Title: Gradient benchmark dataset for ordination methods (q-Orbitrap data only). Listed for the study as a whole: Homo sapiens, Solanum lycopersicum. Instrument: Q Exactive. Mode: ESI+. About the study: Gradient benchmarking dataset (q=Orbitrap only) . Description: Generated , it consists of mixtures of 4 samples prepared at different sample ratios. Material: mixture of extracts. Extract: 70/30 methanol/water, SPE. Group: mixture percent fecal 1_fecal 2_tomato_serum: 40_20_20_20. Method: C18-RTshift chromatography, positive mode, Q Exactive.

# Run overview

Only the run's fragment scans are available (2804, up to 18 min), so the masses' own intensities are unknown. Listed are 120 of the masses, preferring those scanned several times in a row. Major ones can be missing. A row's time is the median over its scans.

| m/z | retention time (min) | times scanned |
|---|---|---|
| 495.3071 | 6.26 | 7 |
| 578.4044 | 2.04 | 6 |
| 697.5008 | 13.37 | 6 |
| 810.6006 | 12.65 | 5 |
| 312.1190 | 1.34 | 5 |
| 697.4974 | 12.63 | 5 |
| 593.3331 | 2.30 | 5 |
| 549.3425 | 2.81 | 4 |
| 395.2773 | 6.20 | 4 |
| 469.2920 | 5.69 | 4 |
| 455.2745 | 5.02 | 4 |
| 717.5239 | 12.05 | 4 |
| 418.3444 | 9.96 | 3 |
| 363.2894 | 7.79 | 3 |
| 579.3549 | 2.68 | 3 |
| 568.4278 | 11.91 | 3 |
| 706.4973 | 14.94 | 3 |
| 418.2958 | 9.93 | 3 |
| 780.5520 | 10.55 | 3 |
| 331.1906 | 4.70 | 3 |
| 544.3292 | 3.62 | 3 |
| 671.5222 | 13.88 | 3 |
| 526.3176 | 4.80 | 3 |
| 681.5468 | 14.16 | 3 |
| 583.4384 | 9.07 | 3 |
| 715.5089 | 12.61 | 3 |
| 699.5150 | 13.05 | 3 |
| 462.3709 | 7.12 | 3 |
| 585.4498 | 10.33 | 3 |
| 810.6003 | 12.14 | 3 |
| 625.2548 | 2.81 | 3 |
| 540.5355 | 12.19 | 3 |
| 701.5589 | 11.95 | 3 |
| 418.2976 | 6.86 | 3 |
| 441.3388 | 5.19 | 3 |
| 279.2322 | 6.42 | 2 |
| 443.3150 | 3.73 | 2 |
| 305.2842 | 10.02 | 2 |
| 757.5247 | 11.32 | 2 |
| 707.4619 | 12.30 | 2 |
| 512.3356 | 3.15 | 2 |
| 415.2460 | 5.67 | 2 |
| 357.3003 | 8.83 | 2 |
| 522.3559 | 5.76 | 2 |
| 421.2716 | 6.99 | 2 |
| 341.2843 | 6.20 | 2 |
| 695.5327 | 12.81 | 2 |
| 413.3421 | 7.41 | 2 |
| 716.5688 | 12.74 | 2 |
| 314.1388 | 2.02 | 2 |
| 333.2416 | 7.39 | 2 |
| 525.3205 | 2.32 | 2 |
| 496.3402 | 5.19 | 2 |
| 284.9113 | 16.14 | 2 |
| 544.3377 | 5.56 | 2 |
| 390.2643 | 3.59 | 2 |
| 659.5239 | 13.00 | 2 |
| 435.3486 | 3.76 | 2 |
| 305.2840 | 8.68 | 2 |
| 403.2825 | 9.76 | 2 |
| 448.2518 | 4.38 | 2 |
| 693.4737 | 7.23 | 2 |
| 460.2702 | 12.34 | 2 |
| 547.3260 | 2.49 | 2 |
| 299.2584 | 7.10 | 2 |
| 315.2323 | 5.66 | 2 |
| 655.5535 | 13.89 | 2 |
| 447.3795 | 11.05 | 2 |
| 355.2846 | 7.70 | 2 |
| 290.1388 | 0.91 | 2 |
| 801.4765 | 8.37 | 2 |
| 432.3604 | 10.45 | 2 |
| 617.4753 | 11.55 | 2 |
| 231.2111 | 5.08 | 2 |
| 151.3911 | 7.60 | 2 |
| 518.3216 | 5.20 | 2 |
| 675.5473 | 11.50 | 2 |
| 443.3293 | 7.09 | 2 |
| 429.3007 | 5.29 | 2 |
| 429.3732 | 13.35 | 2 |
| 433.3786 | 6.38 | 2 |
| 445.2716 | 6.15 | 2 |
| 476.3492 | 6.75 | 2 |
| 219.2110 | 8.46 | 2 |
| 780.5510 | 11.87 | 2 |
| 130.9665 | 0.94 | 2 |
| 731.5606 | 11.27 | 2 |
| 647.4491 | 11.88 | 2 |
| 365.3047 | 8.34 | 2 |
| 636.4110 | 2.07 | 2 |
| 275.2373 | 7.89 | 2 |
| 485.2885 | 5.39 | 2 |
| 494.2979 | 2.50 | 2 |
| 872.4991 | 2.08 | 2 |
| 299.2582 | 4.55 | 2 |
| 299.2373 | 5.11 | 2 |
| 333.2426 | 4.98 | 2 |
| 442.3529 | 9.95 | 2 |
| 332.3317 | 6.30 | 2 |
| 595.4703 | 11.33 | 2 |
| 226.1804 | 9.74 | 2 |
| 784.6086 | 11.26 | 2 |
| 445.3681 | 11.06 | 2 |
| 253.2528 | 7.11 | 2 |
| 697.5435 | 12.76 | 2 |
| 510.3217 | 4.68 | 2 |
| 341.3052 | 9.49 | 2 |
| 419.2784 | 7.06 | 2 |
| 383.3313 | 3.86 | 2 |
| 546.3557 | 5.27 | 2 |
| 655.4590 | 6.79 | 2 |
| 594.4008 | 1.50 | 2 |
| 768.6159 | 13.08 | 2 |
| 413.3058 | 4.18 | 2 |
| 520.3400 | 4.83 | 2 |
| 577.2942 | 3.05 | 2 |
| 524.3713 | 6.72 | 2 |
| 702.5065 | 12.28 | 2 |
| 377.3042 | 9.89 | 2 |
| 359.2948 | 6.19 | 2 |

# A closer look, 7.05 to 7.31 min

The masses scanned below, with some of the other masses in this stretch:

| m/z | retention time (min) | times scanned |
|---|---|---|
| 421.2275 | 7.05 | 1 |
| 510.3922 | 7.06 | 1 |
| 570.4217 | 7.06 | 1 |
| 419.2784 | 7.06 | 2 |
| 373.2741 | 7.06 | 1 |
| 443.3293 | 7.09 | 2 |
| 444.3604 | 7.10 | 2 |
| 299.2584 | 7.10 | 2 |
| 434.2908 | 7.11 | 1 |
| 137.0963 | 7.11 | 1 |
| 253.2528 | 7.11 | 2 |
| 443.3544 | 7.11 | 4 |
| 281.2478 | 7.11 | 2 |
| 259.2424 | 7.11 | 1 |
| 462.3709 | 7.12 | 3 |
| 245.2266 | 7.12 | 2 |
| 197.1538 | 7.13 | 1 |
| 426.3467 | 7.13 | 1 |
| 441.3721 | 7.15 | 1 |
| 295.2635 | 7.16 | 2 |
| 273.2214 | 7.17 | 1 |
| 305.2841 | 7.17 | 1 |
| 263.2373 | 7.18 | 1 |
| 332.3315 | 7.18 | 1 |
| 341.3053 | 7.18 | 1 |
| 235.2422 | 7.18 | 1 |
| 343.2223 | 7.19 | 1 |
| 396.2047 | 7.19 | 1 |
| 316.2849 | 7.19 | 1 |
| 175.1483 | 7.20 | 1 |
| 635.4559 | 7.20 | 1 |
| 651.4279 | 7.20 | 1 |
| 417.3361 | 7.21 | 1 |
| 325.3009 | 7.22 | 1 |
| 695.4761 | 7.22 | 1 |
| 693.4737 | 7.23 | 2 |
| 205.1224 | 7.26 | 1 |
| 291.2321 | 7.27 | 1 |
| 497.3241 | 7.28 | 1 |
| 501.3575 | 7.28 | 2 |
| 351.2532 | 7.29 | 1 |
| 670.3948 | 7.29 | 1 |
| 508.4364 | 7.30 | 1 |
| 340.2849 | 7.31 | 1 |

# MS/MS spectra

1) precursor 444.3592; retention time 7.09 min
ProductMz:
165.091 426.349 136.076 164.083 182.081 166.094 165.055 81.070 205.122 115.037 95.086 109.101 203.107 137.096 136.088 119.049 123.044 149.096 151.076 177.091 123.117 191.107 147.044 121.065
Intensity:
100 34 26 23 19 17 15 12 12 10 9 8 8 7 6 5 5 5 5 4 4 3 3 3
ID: Mass differences fit H2O to 426.349. Formula candidates: C27H46N3O2+, score 0.88. The first would be C27H45N3O2 as [M+H]+. Under C27H46N3O2+: fragments: 426.349 C27H44N3O+, 205.122 C13H17O2+, 203.107 C13H15O2+, 165.091 C10H13O2+, 151.076 C9H11O2+, 149.096 C10H13O+, 137.096 C9H13O+, 136.076 C8H10NO+, 123.044 C7H7O2+, 119.049 C8H7O+, 109.101 C8H13+, 95.086 C7H11+, 81.070 C6H9+.

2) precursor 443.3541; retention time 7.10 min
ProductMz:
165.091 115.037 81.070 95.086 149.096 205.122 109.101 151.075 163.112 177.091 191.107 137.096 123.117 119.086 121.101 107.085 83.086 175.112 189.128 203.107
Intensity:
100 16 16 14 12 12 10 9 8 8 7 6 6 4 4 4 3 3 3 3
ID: Composition C29H47O3+; not identified further. (p = 1.00). Likely class: Prenol lipids.
Peak formulas, by exact mass:
  81.070 = C6H9+
  95.086 = C7H11+
  109.101 = C8H13+
  119.086 = C9H11+
  137.096 = C9H13O+
  149.096 = C10H13O+
  151.075 = C9H11O2+
  163.112 = C11H15O+
  165.091 = C10H13O2+
  177.091 = C11H13O2+
  191.107 = C12H15O2+
  205.122 = C13H17O2+
Ranked candidates:
  13'-carboxy-alpha-tocopherol, Cc1c(C)c2c(c(C)c1O)CCC(C)(CCCC(C)CCCC(C)CCCC(C)C(=O)O)O2 as [M+H-H2O]+ 0.07
  CC(C=O)=CCCC(C)CCCC(C)CCCC1(C)CCc2c(C)c(O)c(C)c(C)c2O1 as [M+H]+ (in silico) 0.03
  other 0.90

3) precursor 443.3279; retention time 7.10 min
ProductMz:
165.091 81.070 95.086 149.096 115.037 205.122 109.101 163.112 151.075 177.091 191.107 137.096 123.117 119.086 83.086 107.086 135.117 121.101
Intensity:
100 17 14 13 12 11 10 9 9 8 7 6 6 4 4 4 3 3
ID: Small ions: 165.091 C10H13O2+, 163.112 C11H15O+, 151.075 C9H11O2+, 149.096 C10H13O+, 137.096 C9H13O+, 109.101 C8H13+, 95.086 C7H11+, 81.070 C6H9+.

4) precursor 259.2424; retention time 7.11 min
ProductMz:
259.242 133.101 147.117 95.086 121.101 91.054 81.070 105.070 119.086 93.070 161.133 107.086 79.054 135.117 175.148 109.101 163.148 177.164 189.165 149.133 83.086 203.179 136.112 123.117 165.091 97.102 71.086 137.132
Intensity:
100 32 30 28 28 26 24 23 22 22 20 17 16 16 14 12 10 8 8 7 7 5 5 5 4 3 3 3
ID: Composition C19H31+; not identified further. (p = 0.95).
Peak formulas, by exact mass:
  71.086 = C5H11+ (loss of C14H20)
  79.054 = C6H7+ (loss of C13H24)
  81.070 = C6H9+ (loss of C13H22)
  83.086 = C6H11+ (loss of C13H20)
  91.054 = C7H7+ (loss of C12H24)
  93.070 = C7H9+ (loss of C12H22)
  95.086 = C7H11+ (loss of C12H20)
  97.102 = C7H13+ (loss of C12H18)
  105.070 = C8H9+ (loss of C11H22)
  107.086 = C8H11+ (loss of C11H20)
  109.101 = C8H13+ (loss of C11H18)
  119.086 = C9H11+ (loss of C10H20)
  137.132 = C10H17+ (loss of C9H14)
  147.117 = C11H15+ (loss of C8H16)
  149.133 = C11H17+ (loss of C8H14)
  161.133 = C12H17+ (loss of C7H14)
  163.148 = C12H19+ (loss of C7H12)
  175.148 = C13H19+ (loss of C6H12)
  177.164 = C13H21+ (loss of C6H10)
  189.165 = C14H21+ (loss of C5H10)
  203.179 = C15H23+ (loss of C4H8)
  259.242 = precursor

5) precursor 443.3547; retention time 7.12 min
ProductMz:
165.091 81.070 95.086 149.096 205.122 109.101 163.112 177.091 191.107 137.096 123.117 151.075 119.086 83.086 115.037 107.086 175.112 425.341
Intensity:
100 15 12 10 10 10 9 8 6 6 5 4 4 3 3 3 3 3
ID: Composition C29H47O3+; not identified further. (p = 1.00). Likely class: Prenol lipids.
Peak formulas, by exact mass:
  81.070 = C6H9+
  95.086 = C7H11+
  109.101 = C8H13+
  137.096 = C9H13O+
  149.096 = C10H13O+
  151.075 = C9H11O2+
  163.112 = C11H15O+
  165.091 = C10H13O2+
  177.091 = C11H13O2+
  191.107 = C12H15O2+
  205.122 = C13H17O2+
Ranked candidates:
  13'-carboxy-alpha-tocopherol, Cc1c(C)c2c(c(C)c1O)CCC(C)(CCCC(C)CCCC(C)CCCC(C)C(=O)O)O2 as [M+H-H2O]+ 0.07
  CC(C=O)=CCCC(C)CCCC(C)CCCC1(C)CCc2c(C)c(O)c(C)c(C)c2O1 as [M+H]+ (in silico) 0.03
  other 0.90

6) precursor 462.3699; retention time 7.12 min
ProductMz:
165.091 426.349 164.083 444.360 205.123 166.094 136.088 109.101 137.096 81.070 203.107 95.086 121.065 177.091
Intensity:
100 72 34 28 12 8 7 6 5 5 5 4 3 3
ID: Mass differences fit H2O to 444.360, 2 H2O to 426.349. Formula candidates: C27H48N3O3+, score 0.89; C25H53NO4P+, score 0.10. The first would be C27H47N3O3 as [M+H]+. Under C27H48N3O3+: fragment formulas: 444.360 C27H46N3O2+, 426.349 C27H44N3O+, 205.123 C13H17O2+, 203.107 C13H15O2+, 165.091 C10H13O2+, 137.096 C9H13O+, 109.101 C8H13+, 81.070 C6H9+.

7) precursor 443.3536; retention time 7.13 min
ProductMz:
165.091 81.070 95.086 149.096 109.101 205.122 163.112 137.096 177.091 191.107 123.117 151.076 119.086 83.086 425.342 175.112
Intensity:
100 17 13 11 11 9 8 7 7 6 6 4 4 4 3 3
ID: Composition C29H47O3+; not identified further. (p = 1.00). Likely class: Prenol lipids.
Peak formulas, by exact mass:
  81.070 = C6H9+
  95.086 = C7H11+
  109.101 = C8H13+
  137.096 = C9H13O+
  149.096 = C10H13O+
  163.112 = C11H15O+
  165.091 = C10H13O2+
  177.091 = C11H13O2+
  191.107 = C12H15O2+
  205.122 = C13H17O2+
Ranked candidates:
  13'-carboxy-alpha-tocopherol, Cc1c(C)c2c(c(C)c1O)CCC(C)(CCCC(C)CCCC(C)CCCC(C)C(=O)O)O2 as [M+H-H2O]+ 0.07
  CC(C=O)=CCCC(C)CCCC(C)CCCC1(C)CCc2c(C)c(O)c(C)c(C)c2O1 as [M+H]+ (in silico) 0.03
  other 0.90

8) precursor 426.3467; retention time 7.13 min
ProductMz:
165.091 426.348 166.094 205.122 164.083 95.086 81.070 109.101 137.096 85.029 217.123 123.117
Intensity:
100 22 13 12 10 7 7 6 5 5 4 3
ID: Small ions: 165.091 C10H13O2+, 137.096 C9H13O+, 109.101 C8H13+, 95.086 C7H11+, 81.070 C6H9+.

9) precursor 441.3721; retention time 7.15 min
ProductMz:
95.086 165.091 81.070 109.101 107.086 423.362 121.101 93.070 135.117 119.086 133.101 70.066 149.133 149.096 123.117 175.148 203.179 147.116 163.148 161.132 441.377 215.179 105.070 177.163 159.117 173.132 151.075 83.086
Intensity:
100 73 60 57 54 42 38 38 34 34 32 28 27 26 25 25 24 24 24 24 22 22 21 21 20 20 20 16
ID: Mass differences fit H2O to 423.362. Small ions: 173.132 C13H17+, 165.091 C10H13O2+, 163.148 C12H19+, 161.132 C12H17+, 159.117 C12H15+, 151.075 C9H11O2+, 149.133 C11H17+, 149.096 C10H13O+, 147.116 C11H15+, 119.086 C9H11+, 109.101 C8H13+, 107.086 C8H11+, 105.070 C8H9+, 95.086 C7H11+, 93.070 C7H9+, 83.086 C6H11+, 81.070 C6H9+, 70.066 C4H8N+.

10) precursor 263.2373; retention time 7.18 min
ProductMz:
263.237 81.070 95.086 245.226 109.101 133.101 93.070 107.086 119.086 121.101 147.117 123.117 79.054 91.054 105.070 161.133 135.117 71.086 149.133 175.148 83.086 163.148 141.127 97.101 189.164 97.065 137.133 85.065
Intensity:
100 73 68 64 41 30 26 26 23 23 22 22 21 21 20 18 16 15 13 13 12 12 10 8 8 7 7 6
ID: Composition C18H31O+; not identified further. (p = 1.00).
Peak formulas, by exact mass:
  71.086 = C5H11+ (loss of C13H20O)
  79.054 = C6H7+ (loss of C12H24O)
  81.070 = C6H9+ (loss of C12H22O)
  83.086 = C6H11+ (loss of C12H20O)
  85.065 = C5H9O+ (loss of C13H22)
  91.054 = C7H7+ (loss of C11H24O)
  93.070 = C7H9+ (loss of C11H22O)
  95.086 = C7H11+ (loss of C11H20O)
  97.065 = C6H9O+ (loss of C12H22)
  97.101 = C7H13+ (loss of C11H18O)
  105.070 = C8H9+ (loss of C10H22O)
  107.086 = C8H11+ (loss of C10H20O)
  109.101 = C8H13+ (loss of C10H18O)
  119.086 = C9H11+ (loss of C9H20O)
  137.133 = C10H17+ (loss of C8H14O)
  141.127 = C9H17O+ (loss of C9H14)
  147.117 = C11H15+ (loss of C7H16O)
  149.133 = C11H17+ (loss of C7H14O)
  161.133 = C12H17+ (loss of C6H14O)
  163.148 = C12H19+ (loss of C6H12O)
  175.148 = C13H19+ (loss of C5H12O)
  189.164 = C14H21+ (loss of C4H10O)
  245.226 = C18H29+ (loss of H2O)
  263.237 = precursor

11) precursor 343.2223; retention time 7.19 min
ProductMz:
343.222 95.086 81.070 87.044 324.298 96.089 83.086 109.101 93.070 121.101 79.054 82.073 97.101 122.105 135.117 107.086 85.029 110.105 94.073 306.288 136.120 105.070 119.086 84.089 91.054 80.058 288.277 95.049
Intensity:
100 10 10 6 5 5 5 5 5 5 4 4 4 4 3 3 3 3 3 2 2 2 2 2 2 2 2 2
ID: Small ions: 119.086 C9H11+, 109.101 C8H13+, 107.086 C8H11+, 105.070 C8H9+, 97.101 C7H13+, 95.086 C7H11+, 95.049 C6H7O+, 93.070 C7H9+, 91.054 C7H7+, 87.044 C4H7O2+, 85.029 C4H5O2+, 83.086 C6H11+, 81.070 C6H9+, 79.054 C6H7+.

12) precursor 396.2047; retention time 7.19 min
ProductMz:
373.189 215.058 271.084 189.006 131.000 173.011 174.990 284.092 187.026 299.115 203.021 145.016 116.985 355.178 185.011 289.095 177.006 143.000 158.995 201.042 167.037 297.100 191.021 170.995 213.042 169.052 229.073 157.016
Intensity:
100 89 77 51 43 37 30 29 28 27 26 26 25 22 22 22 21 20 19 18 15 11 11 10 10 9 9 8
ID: Likely metal adduct ion. (p = 0.60)

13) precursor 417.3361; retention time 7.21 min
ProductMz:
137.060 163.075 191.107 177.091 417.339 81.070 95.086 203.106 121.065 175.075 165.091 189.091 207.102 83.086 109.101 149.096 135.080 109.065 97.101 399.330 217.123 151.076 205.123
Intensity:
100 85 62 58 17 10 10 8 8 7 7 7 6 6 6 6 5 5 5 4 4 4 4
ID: Composition C27H45O3+; not identified further. (p = 1.00).
Peak formulas, by exact mass:
  81.070 = C6H9+
  83.086 = C6H11+
  95.086 = C7H11+
  97.101 = C7H13+
  109.065 = C7H9O+
  109.101 = C8H13+
  121.065 = C8H9O+
  135.080 = C9H11O+
  137.060 = C8H9O2+
  149.096 = C10H13O+
  151.076 = C9H11O2+
  163.075 = C10H11O2+
  165.091 = C10H13O2+
  175.075 = C11H11O2+
  177.091 = C11H13O2+
  189.091 = C12H13O2+
  191.107 = C12H15O2+
  203.106 = C13H15O2+
  207.102 = C12H15O3+
  217.123 = C14H17O2+
  417.339 = precursor

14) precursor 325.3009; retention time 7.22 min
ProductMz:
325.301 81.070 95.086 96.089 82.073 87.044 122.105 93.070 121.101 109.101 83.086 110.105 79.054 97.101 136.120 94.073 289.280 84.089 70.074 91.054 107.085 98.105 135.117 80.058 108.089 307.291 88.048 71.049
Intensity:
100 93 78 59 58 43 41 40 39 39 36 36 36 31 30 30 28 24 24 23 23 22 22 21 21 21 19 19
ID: Mass differences fit H2O to 307.291, 2 H2O to 289.280. Small ions: 109.101 C8H13+, 107.085 C8H11+, 97.101 C7H13+, 95.086 C7H11+, 93.070 C7H9+, 91.054 C7H7+, 87.044 C4H7O2+, 83.086 C6H11+, 81.070 C6H9+, 79.054 C6H7+, 71.049 C4H7O+.

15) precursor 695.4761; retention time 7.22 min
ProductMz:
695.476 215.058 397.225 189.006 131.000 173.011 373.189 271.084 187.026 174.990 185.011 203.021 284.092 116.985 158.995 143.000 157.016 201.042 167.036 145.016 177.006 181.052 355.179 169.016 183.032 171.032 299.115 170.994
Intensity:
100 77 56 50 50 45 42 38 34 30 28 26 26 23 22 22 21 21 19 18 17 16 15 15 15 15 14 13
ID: Formula candidates: C38H68N2O7P+, score 0.10.

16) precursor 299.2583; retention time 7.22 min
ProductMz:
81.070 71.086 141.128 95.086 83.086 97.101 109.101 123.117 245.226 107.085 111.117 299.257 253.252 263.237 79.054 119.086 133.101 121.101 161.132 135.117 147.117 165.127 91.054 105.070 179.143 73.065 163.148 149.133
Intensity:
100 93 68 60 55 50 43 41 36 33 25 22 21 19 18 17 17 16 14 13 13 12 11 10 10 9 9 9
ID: Composition C18H35O3+; not identified further. (p = 1.00).
Peak formulas, by exact mass:
  71.086 = C5H11+
  73.065 = C4H9O+
  79.054 = C6H7+
  81.070 = C6H9+
  83.086 = C6H11+
  91.054 = C7H7+
  95.086 = C7H11+
  97.101 = C7H13+
  105.070 = C8H9+
  107.085 = C8H11+
  109.101 = C8H13+ (loss of C10H22O3)
  111.117 = C8H15+ (loss of C10H20O3)
  119.086 = C9H11+
  141.128 = C9H17O+ (loss of C9H18O2)
  147.117 = C11H15+
  149.133 = C11H17+
  161.132 = C12H17+
  163.148 = C12H19+
  245.226 = C18H29+ (loss of 3 H2O)
  253.252 = C17H33O+ (loss of CH2O2)
  263.237 = C18H31O+ (loss of 2 H2O)
  299.257 = precursor

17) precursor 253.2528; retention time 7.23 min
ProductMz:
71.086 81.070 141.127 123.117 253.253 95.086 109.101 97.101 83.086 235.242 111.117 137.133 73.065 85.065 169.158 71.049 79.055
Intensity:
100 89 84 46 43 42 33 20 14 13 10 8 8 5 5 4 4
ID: Composition C17H33O+; not identified further. (p = 1.00).
Peak formulas, by exact mass:
  71.086 = C5H11+ (loss of C12H22O)
  73.065 = C4H9O+ (loss of C13H24)
  81.070 = C6H9+ (loss of C11H24O)
  83.086 = C6H11+ (loss of C11H22O)
  85.065 = C5H9O+ (loss of C12H24)
  95.086 = C7H11+ (loss of C10H22O)
  97.101 = C7H13+ (loss of C10H20O)
  109.101 = C8H13+ (loss of C9H20O)
  111.117 = C8H15+ (loss of C9H18O)
  137.133 = C10H17+ (loss of C7H16O)
  141.127 = C9H17O+ (loss of C8H16)
  169.158 = C11H21O+ (loss of C6H12)
  235.242 = C17H31+ (loss of H2O)
  253.253 = precursor

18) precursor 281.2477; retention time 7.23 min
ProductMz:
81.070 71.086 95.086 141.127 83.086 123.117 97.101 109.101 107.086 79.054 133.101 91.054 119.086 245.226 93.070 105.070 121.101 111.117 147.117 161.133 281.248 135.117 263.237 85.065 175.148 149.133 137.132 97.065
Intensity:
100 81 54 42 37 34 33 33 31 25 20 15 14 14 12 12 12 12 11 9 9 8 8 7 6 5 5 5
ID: Composition C18H33O2+; not identified further. (p = 1.00).
Peak formulas, by exact mass:
  71.086 = C5H11+
  79.054 = C6H7+
  81.070 = C6H9+
  83.086 = C6H11+ (loss of C12H22O2)
  85.065 = C5H9O+ (loss of C13H24O)
  91.054 = C7H7+
  93.070 = C7H9+ (loss of C11H24O2)
  95.086 = C7H11+ (loss of C11H22O2)
  97.065 = C6H9O+ (loss of C12H24O)
  97.101 = C7H13+ (loss of C11H20O2)
  105.070 = C8H9+
  107.086 = C8H11+ (loss of C10H22O2)
  109.101 = C8H13+ (loss of C10H20O2)
  111.117 = C8H15+ (loss of C10H18O2)
  119.086 = C9H11+
  137.132 = C10H17+ (loss of C8H16O2)
  141.127 = C9H17O+ (loss of C9H16O)
  147.117 = C11H15+
  149.133 = C11H17+ (loss of C7H16O2)
  245.226 = C18H29+ (loss of 2 H2O)
  263.237 = C18H31O+ (loss of H2O)
  281.248 = precursor

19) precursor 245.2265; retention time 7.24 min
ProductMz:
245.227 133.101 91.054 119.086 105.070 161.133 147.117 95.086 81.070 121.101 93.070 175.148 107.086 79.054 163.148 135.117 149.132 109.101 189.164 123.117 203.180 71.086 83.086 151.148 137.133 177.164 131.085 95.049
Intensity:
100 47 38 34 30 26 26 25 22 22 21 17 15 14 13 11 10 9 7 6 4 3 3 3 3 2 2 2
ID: Composition C18H29+; not identified further. (p = 1.00).
Peak formulas, by exact mass:
  71.086 = C5H11+ (loss of C13H18)
  79.054 = C6H7+ (loss of C12H22)
  81.070 = C6H9+ (loss of C12H20)
  83.086 = C6H11+ (loss of C12H18)
  91.054 = C7H7+ (loss of C11H22)
  93.070 = C7H9+ (loss of C11H20)
  95.086 = C7H11+ (loss of C11H18)
  105.070 = C8H9+ (loss of C10H20)
  107.086 = C8H11+ (loss of C10H18)
  109.101 = C8H13+ (loss of C10H16)
  119.086 = C9H11+ (loss of C9H18)
  137.133 = C10H17+ (loss of C8H12)
  147.117 = C11H15+ (loss of C7H14)
  149.132 = C11H17+ (loss of C7H12)
  151.148 = C11H19+ (loss of C7H10)
  161.133 = C12H17+ (loss of C6H12)
  163.148 = C12H19+ (loss of C6H10)
  175.148 = C13H19+ (loss of C5H10)
  177.164 = C13H21+ (loss of C5H8)
  189.164 = C14H21+ (loss of C4H8)
  203.180 = C15H23+ (loss of C3H6)
  245.227 = precursor

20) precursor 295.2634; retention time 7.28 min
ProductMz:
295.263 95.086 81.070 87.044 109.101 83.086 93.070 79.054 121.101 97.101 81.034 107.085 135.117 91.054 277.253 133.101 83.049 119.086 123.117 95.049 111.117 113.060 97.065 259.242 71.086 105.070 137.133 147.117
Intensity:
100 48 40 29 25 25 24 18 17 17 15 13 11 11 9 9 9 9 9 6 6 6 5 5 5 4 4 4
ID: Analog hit: FA 20:2 | [M+H]+ | delta -14.0157 | -CH2. Likely C19H34O2, observed as [M+H]+. Likely change: one CH2 fewer (demethylated form or lower homolog). The link is tentative.
Peak formulas, by exact mass:
  71.086 = C5H11+
  79.054 = C6H7+
  81.070 = C6H9+
  83.049 = C5H7O+
  83.086 = C6H11+
  91.054 = C7H7+
  93.070 = C7H9+
  95.049 = C6H7O+
  95.086 = C7H11+
  97.065 = C6H9O+ (loss of C13H26O)
  97.101 = C7H13+ (loss of C12H22O2)
  105.070 = C8H9+
  107.085 = C8H11+ (loss of C11H24O2)
  109.101 = C8H13+ (loss of C11H22O2)
  111.117 = C8H15+ (loss of C11H20O2)
  119.086 = C9H11+
  137.133 = C10H17+ (loss of C9H18O2)
  147.117 = C11H15+
  259.242 = C19H31+ (loss of 2 H2O)
  277.253 = C19H33O+ (loss of H2O)
  295.263 = precursor

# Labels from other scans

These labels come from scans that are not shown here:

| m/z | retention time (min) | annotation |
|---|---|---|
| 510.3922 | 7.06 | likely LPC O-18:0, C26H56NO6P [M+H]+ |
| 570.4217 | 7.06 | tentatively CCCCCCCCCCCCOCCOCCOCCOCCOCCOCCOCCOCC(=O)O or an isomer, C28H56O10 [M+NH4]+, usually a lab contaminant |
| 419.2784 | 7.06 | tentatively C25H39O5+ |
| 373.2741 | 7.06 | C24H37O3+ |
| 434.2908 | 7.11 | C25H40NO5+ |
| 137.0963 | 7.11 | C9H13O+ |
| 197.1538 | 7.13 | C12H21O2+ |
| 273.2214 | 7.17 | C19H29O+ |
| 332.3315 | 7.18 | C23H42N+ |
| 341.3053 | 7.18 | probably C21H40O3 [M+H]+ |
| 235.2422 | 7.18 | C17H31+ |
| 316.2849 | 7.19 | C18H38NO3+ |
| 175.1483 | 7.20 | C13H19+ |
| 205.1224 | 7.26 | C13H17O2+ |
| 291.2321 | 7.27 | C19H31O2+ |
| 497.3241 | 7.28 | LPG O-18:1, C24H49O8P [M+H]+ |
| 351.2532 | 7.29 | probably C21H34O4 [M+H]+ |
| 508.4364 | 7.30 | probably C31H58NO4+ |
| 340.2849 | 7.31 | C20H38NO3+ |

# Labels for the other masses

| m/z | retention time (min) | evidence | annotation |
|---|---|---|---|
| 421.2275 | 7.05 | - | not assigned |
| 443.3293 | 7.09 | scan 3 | not assigned |
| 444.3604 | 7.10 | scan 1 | not assigned |
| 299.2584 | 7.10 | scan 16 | C18H35O3+ |
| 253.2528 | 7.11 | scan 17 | C17H33O+ |
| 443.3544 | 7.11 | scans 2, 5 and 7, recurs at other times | C29H47O3+ (perhaps background, or a peak's tail) |
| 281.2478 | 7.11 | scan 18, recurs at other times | C18H33O2+ (perhaps background, or a peak's tail) |
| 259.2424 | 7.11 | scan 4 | C19H31+ |
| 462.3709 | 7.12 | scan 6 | not assigned |
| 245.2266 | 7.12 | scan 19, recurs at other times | C18H29+ (perhaps background, or a peak's tail) |
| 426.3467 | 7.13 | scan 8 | not assigned |
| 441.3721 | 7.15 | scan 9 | not assigned |
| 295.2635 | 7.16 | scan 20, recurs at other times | probably C19H34O2 [M+H]+ (perhaps background, or a peak's tail) |
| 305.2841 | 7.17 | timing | probably [M+H-2H2O]+ of the molecule that gives 341.3053 (C21H40O3) |
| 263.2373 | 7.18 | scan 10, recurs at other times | C18H31O+ (perhaps background, or a peak's tail) |
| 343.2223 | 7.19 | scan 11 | not assigned |
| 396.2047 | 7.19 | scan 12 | probably a metal adduct ion |
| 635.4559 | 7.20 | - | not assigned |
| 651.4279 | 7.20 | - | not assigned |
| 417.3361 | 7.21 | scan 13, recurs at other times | C27H45O3+ (perhaps background, or a peak's tail) |
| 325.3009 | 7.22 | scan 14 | not assigned |
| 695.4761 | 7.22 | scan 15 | not assigned |
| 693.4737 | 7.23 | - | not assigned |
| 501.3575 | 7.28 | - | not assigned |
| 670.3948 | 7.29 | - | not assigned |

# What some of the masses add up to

- At 7.18 min, 2 masses probably come from one molecule, C21H40O3: 341.3053 [M+H]+ and 305.2841 [M+H-2H2O]+.